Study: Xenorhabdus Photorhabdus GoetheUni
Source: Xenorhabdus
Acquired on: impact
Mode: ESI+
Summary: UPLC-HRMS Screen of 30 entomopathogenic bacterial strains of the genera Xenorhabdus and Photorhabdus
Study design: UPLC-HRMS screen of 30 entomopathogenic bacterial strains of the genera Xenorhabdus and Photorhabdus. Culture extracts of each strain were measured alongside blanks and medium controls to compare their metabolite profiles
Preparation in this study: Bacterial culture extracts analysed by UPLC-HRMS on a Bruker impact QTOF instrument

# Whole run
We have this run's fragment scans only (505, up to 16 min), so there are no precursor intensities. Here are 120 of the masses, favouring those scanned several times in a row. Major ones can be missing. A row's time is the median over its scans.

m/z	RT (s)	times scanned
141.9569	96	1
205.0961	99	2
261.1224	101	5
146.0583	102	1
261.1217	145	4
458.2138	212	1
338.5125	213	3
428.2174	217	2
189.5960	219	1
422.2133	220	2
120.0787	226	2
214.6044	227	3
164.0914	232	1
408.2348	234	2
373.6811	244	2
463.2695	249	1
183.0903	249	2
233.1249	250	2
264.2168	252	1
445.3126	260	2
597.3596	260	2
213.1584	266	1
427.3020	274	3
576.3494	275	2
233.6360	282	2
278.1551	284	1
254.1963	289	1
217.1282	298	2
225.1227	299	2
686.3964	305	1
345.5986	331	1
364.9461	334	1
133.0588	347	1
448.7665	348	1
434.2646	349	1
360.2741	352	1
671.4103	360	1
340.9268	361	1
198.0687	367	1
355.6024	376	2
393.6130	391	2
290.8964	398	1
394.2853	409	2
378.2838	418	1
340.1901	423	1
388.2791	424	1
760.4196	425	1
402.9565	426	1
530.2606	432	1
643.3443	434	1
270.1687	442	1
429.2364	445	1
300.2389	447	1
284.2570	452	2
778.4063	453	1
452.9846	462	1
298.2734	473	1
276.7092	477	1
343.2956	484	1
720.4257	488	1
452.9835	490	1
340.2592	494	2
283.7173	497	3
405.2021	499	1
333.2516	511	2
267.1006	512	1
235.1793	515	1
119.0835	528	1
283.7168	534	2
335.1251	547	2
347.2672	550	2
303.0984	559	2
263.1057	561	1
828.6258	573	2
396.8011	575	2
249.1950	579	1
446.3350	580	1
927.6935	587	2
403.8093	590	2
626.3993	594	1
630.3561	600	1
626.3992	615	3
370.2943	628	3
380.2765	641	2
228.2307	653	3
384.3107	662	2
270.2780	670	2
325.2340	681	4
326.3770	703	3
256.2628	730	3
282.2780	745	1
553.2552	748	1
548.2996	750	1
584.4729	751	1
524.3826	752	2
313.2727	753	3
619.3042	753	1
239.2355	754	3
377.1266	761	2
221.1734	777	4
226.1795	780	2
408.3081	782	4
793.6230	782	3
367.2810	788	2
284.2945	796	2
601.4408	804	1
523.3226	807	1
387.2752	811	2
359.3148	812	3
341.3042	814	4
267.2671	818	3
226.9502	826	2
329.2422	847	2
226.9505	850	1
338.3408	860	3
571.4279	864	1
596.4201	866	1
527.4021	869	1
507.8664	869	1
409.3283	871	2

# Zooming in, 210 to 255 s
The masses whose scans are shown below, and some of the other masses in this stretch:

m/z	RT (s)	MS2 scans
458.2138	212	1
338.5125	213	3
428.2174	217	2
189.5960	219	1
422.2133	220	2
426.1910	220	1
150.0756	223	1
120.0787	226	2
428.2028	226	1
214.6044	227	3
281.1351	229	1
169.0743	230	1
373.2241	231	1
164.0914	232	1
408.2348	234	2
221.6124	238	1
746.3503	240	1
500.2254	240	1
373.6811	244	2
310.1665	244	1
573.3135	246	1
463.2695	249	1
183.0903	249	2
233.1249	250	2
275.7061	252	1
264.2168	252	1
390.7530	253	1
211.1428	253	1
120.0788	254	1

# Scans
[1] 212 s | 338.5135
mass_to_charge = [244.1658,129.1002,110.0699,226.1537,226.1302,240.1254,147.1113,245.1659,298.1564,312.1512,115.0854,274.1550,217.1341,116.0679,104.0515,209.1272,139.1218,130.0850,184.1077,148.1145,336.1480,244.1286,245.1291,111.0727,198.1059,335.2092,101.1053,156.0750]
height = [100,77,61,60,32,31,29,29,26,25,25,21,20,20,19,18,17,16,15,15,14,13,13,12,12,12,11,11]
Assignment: Small ions: 116.0679 C5H10NO2+, 115.0854 C5H11N2O+, 101.1053 C5H13N2+.

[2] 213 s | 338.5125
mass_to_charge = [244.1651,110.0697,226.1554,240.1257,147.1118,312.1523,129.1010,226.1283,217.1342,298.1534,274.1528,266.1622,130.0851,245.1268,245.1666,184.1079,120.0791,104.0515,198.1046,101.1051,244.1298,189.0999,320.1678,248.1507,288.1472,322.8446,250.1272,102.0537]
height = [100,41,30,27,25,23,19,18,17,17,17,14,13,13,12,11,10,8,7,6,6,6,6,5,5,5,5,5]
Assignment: Small ions: 102.0537 C4H8NO2+, 101.1051 C5H13N2+.

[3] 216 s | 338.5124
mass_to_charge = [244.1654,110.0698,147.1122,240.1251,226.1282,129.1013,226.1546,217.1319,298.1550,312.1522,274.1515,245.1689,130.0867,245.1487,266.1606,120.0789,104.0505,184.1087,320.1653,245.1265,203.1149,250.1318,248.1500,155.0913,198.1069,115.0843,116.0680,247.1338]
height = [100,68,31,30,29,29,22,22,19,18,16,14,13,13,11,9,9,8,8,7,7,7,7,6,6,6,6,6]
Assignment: Small ions: 130.0867 C6H12NO2+, 116.0680 C5H10NO2+, 115.0843 C5H11N2O+.

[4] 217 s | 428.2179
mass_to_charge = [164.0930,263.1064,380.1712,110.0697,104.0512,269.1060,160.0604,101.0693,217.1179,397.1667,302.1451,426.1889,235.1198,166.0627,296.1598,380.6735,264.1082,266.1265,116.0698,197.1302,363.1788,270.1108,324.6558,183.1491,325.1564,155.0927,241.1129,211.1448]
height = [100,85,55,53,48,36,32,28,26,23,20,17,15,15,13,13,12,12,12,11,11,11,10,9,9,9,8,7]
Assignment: Small ions: 116.0698 C5H10NO2+, 101.0693 C4H9N2O+.

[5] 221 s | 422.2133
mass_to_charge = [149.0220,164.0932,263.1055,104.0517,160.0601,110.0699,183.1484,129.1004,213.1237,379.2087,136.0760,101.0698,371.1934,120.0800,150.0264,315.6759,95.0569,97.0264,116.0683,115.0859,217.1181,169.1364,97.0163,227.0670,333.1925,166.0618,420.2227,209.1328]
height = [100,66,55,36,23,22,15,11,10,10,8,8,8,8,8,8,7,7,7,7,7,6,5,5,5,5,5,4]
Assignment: Ranked ion formulas (unconfirmed): C18H36N3O4S2+, score 0.10. Small ions: 120.0800 C8H10N+, 116.0683 C5H10NO2+, 115.0859 C5H11N2O+, 101.0698 C4H9N2O+.

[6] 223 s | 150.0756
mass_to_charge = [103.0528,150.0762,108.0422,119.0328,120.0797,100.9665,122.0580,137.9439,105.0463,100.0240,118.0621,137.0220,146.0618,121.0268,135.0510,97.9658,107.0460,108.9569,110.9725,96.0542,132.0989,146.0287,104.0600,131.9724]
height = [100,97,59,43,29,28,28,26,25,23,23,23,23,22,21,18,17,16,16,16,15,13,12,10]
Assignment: Tentative composition C6H8N5+. A better scan would help confirm this. Some main peaks are unassigned, so the spectrum may be mixed.

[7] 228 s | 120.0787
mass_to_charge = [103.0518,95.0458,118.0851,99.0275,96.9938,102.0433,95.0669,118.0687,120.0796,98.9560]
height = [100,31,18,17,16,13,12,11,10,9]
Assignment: Precursor loses NH3 to 103.0518.

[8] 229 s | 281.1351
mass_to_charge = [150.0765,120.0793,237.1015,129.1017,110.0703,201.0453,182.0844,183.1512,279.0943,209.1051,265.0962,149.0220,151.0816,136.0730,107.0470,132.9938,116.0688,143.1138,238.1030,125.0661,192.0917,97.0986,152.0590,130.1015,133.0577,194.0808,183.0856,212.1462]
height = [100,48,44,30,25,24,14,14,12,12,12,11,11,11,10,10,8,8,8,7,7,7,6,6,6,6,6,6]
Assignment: Small ions: 116.0688 C5H10NO2+, 97.0986 C7H13+.

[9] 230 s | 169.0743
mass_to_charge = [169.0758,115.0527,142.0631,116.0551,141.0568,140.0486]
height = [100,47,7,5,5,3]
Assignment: Tentatively Norharman, c1ccc2c(c1)[nH]c1cnccc12 (C11H8N2, [M+H]+). Confidence 0.59. Likely class: Indoles and derivatives.
Annotated peaks: 169.0758 precursor | 142.0631 C10H8N+ (HCN lost) | 140.0486 C10H6N+ (CH3N lost) | 115.0527 C9H7+ (C2H2N2 lost)
Structure candidates for C11H8N2 [M+H]+, most likely first: Norharman, c1ccc2c(c1)[nH]c1cnccc12: 0.59 | 5-Carboline, c1ccc2c(c1)[nH]c1ccncc12: 0.05 | other: 0.36

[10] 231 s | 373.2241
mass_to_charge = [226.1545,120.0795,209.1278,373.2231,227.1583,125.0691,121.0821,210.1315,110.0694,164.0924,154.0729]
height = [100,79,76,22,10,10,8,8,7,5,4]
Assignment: Likely formula C20H28N4O3 ([M+H]+, ion C20H29N4O3+). Confidence 0.82.
Annotated peaks: 373.2231 precursor | 209.1278 C11H17N2O2+ (C9H12N2O lost) | 125.0691 C6H9N2O+ | 120.0795 C8H10N+ | 110.0694 C5H8N3+

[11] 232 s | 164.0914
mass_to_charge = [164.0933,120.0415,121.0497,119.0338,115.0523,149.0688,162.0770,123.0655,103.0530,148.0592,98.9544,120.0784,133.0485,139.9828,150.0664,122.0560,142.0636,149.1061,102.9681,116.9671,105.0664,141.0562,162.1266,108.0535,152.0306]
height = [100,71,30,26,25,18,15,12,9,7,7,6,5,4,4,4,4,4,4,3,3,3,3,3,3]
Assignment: Tentatively 6-dimethylaminopurine, CN(C)c1ncnc2nc[nH]c12 (C7H9N5, [M+H]+). Confidence 0.62. Likely class: Imidazopyrimidines.
Annotated peaks: 164.0933 precursor | 148.0592 C6H6N5+ (CH4 lost) | 133.0485 C6H5N4+ (CH5N lost) | 123.0655 C5H7N4+ (C2H3N lost) | 121.0497 C5H5N4+ (C2H5N lost) | 119.0338 C5H3N4+ (C2H7N lost) | 108.0535 C5H6N3+ (C2H4N2 lost)
Structure candidates for C7H9N5 [M+H]+, most likely first: 6-dimethylaminopurine, CN(C)c1ncnc2nc[nH]c12: 0.62 | other: 0.38

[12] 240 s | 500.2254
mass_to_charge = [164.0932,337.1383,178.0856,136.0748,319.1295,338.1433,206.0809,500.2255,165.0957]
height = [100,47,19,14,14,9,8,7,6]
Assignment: Tentative composition C23H30N7O6+. Confidence 0.58.
Annotated peaks: 500.2255 precursor | 206.0809 C11H12NO3+ | 178.0856 C10H12NO2+ | 136.0748 C8H10NO+
Structure candidates for C23H29N7O6 [M+H]+, most likely first: N-acetyl-O-demethylpuromycin, CC(=O)NC(Cc1ccc(O)cc1)C(=O)NC1C(CO)OC(n2cnc3c(N(C)C)ncnc32)C1O: 0.38 | other: 0.62

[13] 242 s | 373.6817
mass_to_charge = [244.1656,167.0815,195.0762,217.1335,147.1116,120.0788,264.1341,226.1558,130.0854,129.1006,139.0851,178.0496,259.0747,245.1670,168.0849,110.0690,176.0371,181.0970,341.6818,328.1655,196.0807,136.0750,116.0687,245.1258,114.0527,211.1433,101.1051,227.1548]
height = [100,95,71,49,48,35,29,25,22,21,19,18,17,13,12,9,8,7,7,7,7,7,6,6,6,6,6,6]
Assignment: Small ions: 116.0687 C5H10NO2+, 101.1051 C5H13N2+.

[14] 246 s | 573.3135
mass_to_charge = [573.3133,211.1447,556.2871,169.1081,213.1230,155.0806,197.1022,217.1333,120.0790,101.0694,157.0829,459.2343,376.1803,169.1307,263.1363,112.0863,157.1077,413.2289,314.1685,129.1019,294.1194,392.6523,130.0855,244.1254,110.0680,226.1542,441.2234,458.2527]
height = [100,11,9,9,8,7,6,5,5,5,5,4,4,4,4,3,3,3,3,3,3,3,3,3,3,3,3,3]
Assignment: Likely formula C27H40N8O6 ([M+H]+, ion C27H41N8O6+). A better scan would help confirm this. Confidence 0.86.
Annotated peaks: 573.3133 precursor | 556.2871 C27H38N7O6+ (NH3 lost) | 376.1803 C19H26N3O5+ (C8H15N5O lost) | 217.1333 C13H17N2O+ | 211.1447 C16H19+ | 157.1077 C6H13N4O+ | 155.0806 C7H11N2O2+ | 130.0855 C6H12NO2+ | 120.0790 C8H10N+ | 112.0863 C5H10N3+ | 101.0694 C4H9N2O+

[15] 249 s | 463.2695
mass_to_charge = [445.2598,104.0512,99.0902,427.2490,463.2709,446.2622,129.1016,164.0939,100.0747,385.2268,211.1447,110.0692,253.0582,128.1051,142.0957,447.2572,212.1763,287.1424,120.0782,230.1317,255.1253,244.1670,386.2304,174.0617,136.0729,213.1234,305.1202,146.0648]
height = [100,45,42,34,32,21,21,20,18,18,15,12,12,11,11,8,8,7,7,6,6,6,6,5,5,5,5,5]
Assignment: Precursor loses H2O to 445.2598, 2 H2O to 427.2490. Small ions: 99.0902 C5H11N2+.

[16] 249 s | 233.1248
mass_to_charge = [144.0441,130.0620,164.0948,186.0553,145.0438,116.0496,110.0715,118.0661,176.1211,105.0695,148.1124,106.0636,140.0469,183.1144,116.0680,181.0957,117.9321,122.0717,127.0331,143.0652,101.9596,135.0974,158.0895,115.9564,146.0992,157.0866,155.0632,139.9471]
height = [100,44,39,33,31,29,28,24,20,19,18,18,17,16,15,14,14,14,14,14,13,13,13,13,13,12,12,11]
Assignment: Tentative composition C11H18N2NaO2+. Another ion of the same compound would help confirm this.

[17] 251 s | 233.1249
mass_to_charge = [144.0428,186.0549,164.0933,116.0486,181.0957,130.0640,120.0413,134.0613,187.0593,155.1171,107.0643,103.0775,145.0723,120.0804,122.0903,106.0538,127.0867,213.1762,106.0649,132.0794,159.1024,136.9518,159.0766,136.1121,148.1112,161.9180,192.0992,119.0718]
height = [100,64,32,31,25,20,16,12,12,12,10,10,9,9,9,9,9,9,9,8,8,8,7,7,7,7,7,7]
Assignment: Tentative composition C11H18N2NaO2+. Another ion of the same compound would help confirm this.

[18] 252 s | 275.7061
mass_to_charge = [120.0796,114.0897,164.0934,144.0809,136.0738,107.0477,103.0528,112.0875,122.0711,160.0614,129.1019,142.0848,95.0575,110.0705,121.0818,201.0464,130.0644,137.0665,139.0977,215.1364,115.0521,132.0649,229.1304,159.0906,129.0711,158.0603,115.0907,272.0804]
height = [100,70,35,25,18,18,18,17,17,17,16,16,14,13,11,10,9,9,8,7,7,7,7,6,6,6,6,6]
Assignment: Not annotated.

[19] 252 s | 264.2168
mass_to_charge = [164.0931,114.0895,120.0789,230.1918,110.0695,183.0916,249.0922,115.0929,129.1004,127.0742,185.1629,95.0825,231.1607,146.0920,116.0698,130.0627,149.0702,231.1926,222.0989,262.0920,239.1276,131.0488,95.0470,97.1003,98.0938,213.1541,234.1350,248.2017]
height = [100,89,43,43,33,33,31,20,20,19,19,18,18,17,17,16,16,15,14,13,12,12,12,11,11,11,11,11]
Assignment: Unknown.

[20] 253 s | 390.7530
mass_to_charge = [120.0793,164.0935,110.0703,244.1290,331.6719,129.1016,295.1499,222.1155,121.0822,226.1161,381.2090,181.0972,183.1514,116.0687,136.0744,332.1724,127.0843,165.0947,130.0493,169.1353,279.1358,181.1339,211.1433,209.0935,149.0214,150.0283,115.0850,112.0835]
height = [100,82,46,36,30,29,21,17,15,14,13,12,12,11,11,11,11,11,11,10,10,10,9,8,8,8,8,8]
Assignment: Small ions: 116.0687 C5H10NO2+, 115.0850 C5H11N2O+.

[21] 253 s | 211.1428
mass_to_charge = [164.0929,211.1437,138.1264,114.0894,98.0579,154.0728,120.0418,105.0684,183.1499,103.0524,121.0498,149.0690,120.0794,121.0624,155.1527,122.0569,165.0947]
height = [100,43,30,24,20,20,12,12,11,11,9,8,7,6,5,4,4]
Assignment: Tentative composition C11H19N2O2+. Confidence 0.86.
Annotated peaks: 211.1437 precursor | 155.1527 C9H19N2+ (C2O2 lost) | 149.0690 C8H9N2O+ | 138.1264 C9H16N+ (C2H3NO2 lost) | 121.0624 C8H9O+ (C3H10N2O lost) | 120.0794 C8H10N+ (C3H9NO2 lost) | 114.0894 C6H12NO+ (C5H7NO lost) | 105.0684 C8H9+ (C3H10N2O2 lost) | 103.0524 C8H7+ | 98.0579 C5H8NO+ (C6H11NO lost)
Structure candidates for C11H18N2O2 [M+H]+, most likely first: Cyclo(proline-leucine), CC(C)CC1NC(=O)C2CCCN2C1=O: 0.26 | other: 0.74

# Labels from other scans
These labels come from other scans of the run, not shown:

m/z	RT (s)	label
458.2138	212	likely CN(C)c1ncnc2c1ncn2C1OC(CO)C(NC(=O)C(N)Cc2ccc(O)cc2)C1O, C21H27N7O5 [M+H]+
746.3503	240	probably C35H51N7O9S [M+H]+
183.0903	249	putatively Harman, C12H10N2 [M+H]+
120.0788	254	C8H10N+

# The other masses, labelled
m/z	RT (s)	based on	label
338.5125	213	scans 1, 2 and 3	unlabelled
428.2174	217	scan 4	unlabelled
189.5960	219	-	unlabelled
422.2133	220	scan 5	unlabelled
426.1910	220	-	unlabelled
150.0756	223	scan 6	tentatively C6H8N5+ (the spectrum may be mixed)
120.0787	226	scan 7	unlabelled
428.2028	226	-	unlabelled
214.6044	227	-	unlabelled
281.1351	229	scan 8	unlabelled
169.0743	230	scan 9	tentatively Norharman, C11H8N2 [M+H]+
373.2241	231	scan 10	probably C20H28N4O3 [M+H]+
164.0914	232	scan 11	tentatively 6-dimethylaminopurine, C7H9N5 [M+H]+
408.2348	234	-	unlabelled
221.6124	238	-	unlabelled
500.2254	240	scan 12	tentatively C23H30N7O6+
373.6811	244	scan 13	unlabelled
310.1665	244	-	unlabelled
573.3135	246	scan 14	probably C27H40N8O6 [M+H]+
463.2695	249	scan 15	unlabelled
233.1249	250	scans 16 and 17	tentatively C11H18N2NaO2+
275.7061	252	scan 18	unlabelled
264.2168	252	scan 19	unlabelled
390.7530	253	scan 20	unlabelled
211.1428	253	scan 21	tentatively C11H19N2O2+